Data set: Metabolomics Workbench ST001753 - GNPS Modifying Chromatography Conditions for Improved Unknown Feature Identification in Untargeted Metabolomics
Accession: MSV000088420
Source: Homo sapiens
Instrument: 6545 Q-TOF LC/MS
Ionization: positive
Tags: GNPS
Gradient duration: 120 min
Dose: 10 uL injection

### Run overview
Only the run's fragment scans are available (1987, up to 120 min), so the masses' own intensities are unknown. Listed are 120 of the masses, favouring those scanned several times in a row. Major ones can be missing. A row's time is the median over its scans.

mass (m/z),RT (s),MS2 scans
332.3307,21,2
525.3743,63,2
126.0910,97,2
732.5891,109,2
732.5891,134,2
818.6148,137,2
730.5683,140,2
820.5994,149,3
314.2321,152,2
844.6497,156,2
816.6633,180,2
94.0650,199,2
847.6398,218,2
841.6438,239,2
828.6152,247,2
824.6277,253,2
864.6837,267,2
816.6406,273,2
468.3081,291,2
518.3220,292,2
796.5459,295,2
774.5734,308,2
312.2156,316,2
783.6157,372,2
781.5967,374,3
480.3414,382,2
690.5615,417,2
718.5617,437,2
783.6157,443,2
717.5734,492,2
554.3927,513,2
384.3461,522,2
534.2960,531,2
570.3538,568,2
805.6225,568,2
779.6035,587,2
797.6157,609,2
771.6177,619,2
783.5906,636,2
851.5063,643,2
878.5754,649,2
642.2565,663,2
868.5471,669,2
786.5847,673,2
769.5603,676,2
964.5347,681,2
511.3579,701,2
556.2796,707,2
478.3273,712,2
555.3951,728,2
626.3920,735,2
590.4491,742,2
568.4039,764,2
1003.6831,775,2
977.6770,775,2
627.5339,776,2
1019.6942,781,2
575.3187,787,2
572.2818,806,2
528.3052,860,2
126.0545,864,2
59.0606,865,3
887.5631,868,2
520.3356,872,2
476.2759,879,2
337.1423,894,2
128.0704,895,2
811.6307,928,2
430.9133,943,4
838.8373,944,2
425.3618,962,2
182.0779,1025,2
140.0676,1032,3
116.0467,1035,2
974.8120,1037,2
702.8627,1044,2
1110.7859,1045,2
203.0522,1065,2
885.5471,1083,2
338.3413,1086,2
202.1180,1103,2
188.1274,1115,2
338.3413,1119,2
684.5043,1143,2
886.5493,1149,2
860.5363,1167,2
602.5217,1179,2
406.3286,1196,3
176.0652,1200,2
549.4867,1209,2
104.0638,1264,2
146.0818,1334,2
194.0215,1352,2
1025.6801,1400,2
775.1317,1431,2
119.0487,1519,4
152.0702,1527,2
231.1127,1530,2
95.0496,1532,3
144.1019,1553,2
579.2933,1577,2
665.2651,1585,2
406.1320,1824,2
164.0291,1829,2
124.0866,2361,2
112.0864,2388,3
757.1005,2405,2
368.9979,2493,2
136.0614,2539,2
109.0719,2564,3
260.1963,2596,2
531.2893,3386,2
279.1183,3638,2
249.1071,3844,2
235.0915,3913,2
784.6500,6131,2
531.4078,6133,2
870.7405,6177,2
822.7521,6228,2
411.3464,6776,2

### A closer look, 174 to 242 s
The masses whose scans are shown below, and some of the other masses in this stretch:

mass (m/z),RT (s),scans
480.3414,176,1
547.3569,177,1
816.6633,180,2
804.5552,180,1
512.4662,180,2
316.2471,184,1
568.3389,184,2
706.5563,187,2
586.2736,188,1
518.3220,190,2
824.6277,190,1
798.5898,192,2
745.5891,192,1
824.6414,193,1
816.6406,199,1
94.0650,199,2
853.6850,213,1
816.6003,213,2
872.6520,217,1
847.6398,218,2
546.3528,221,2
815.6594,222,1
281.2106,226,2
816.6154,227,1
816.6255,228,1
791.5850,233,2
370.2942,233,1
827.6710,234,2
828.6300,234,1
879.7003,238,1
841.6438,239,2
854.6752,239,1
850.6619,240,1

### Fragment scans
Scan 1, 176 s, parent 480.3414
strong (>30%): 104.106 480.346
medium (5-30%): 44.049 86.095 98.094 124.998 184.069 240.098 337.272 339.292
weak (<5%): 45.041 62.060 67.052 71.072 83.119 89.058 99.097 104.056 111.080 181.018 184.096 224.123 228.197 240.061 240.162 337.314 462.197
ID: Likely the lipid LPC O-16:1 (C24H50NO6P, [M+H]+). Confidence 0.75.
Peaks: m/z 44.049 C2H6N+; m/z 104.106 C5H14NO+; m/z 111.080 C7H11O+; m/z 228.197 C13H26NO2+; m/z 240.098 C8H19NO5P+; m/z 337.272 C21H37O3+; m/z 339.292 C21H39O3+; m/z 480.346 precursor

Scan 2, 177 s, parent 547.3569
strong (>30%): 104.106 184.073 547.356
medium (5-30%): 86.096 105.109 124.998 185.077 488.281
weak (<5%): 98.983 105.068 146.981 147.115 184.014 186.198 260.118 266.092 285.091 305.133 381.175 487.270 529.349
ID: A weak lead: LPC 20:3, C28H52NO7P, [M+H]+. The selected precursor is its M+1 isotope peak. Confidence 0.61.

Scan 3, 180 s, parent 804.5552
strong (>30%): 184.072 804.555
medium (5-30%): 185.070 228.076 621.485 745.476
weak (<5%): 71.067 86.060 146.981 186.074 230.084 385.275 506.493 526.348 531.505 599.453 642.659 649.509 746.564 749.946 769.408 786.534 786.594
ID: Likely the lipid PC 38:7 (C46H78NO8P, [M+H]+). This scan alone may not settle the call. Confidence 0.81.
Peaks: m/z 184.072 C5H15NO4P+; m/z 385.275 C25H37O3+; m/z 745.476 C43H70O8P+ loss of C3H9N; m/z 804.555 precursor

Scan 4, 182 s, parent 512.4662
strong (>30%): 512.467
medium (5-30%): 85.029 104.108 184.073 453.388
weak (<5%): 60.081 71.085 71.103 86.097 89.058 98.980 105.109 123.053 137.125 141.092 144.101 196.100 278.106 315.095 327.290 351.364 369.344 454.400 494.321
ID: Low-mass fragments fit 104.108 C5H14NO+, 86.097 C5H12N+, 85.029 C4H5O2+, 71.085 C5H11+. Often a marker: 104.108 (choline), 85.029 (the acylcarnitine marker); isomers are possible. No confident formula. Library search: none.

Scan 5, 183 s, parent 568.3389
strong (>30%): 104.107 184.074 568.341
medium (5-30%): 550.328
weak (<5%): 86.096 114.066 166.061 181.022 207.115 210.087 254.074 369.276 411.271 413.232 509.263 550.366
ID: Likely the lipid LPC 22:6 (C30H50NO7P, [M+H]+). Confidence 0.86.
Peaks: m/z 86.096 C5H12N+; m/z 104.107 C5H14NO+; m/z 184.074 C5H15NO4P+; m/z 550.328 C30H49NO6P+ loss of H2O; m/z 568.341 precursor

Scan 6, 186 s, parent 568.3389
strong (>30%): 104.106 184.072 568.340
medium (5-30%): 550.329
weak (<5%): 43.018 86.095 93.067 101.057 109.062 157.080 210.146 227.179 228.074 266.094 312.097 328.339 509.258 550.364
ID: lysophosphatidylcholine; LPC 22:6; C30H50NO7P; [M+H]+.
Peaks: m/z 43.018 C2H3O+; m/z 550.329 C30H49NO6P+ loss of H2O; m/z 568.340 precursor

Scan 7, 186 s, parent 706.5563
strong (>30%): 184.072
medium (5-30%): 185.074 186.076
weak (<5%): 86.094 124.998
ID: Ranked ion formulas (unconfirmed): C41H76N3O4S+ 0.16. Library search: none.

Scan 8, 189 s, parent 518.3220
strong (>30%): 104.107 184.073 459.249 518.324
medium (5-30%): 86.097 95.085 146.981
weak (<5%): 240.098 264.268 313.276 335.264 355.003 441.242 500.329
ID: [M+Na]+ of LPC 16:0, C24H50NO7P; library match, given at the level the spectrum supports. The spectrum gives chain length, not branching or attachment site. (lysophosphatidylcholine).
Peaks: m/z 86.097 C5H12N+; m/z 104.107 C5H14NO+; m/z 146.981 C2H5NaO4P+; m/z 459.249 C21H41NaO7P+ loss of C3H9N; m/z 518.324 precursor

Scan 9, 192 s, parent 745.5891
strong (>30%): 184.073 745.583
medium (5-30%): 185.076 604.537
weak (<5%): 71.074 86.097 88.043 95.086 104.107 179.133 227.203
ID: Likely formula C41H81N2O7P ([M+H]+, ion C41H82N2O7P+). Confidence 0.79.
Peaks: m/z 184.073 C5H15NO4P+; m/z 745.583 precursor

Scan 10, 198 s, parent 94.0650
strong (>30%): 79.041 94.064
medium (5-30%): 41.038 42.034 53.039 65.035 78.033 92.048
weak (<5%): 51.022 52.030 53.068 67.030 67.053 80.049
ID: Composition C6H8N+; not identified further. Confidence 0.99. Class: Pyridines and derivatives.
Peaks: m/z 41.038 C3H5+ loss of C3H3N; m/z 42.034 C2H4N+ loss of C4H4; m/z 53.039 C4H5+ loss of C2H3N; m/z 78.033 C5H4N+ loss of CH4; m/z 79.041 C5H5N+•; m/z 94.064 precursor

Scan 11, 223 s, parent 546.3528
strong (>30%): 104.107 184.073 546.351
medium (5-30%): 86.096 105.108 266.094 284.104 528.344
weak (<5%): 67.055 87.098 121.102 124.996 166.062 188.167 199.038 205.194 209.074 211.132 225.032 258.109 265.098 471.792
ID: Fragments are those of a lysophosphatidylcholine. Mass fits LPC 20:3, C28H52NO7P, as [M+H]+. The chain is known only by its carbons and double bonds.
Peaks: m/z 86.096 C5H12N+; m/z 104.107 C5H14NO+; m/z 184.073 C5H15NO4P+; m/z 211.132 C12H19O3+; m/z 258.109 C8H21NO6P+; m/z 266.094 C13H17NO3P+; m/z 284.104 C13H19NO4P+; m/z 528.344 C28H51NO6P+ loss of H2O; m/z 546.351 precursor

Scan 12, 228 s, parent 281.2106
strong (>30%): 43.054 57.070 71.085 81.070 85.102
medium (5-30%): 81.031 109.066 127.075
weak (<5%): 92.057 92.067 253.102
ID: Composition C17H29O3+; not identified further. Confidence 0.99.
Peaks: m/z 43.054 C3H7+; m/z 57.070 C4H9+; m/z 71.085 C5H11+; m/z 81.070 C6H9+; m/z 85.102 C6H13+ loss of C11H16O3; m/z 109.066 C7H9O+ loss of C10H20O2; m/z 127.075 C7H11O2+ loss of C10H18O

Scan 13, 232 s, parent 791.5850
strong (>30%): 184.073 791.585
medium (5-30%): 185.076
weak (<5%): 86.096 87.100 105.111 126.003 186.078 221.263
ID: Best ion formula, uncertain: C42H84N2O9P+. Confidence 0.58.
Peaks: m/z 184.073 C5H15NO4P+; m/z 791.585 precursor

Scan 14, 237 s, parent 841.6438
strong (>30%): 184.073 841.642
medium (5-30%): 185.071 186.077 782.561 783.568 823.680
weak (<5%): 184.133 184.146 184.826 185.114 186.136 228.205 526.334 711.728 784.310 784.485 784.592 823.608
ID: Best ion formula, uncertain: C47H90N2O8P+.
Peaks: m/z 184.073 C5H15NO4P+; m/z 185.071 C11H9N2O+; m/z 186.077 C8H12NO4+; m/z 783.568 C43H80N2O8P+ loss of C4H10; m/z 841.642 precursor

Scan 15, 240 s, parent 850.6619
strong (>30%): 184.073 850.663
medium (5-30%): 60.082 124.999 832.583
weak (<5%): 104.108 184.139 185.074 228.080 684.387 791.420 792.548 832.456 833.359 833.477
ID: Best ion formula, uncertain: C48H94NNaO7P+. Another ion of the same compound would help confirm this. Confidence 0.52.
Peaks: m/z 60.082 C3H10N+; m/z 850.663 precursor

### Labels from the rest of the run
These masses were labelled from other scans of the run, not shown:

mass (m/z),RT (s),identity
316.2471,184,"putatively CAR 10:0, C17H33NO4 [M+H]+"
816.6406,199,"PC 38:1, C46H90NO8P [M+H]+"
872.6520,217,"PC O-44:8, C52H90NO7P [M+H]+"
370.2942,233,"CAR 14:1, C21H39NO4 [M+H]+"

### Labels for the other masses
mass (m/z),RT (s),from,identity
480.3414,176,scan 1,"likely LPC O-16:1, C24H50NO6P [M+H]+"
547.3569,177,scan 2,perhaps an isotope peak of C28H53NO7P+
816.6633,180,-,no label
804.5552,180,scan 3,"likely PC 38:7, C46H78NO8P [M+H]+"
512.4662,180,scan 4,no label
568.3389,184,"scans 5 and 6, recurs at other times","likely LPC 22:6, C30H50NO7P [M+H]+ (perhaps background, or a peak's tail)"
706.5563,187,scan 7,no label
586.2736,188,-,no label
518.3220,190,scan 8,"putatively LPC 16:0, C24H50NO7P [M+Na]+"
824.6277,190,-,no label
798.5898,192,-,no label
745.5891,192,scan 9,probably C41H81N2O7P [M+H]+
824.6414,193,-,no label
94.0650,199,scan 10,C6H8N+
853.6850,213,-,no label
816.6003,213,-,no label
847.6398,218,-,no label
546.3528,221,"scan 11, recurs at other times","LPC 20:3, C28H52NO7P [M+H]+ (perhaps background, or a peak's tail)"
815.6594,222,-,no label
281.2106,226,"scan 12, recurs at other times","C17H29O3+ (perhaps background, or a peak's tail)"
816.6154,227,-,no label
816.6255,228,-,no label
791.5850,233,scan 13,tentatively C42H84N2O9P+
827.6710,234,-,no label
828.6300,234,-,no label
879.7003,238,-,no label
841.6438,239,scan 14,tentatively C47H90N2O8P+
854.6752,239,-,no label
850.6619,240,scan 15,tentatively C48H94NNaO7P+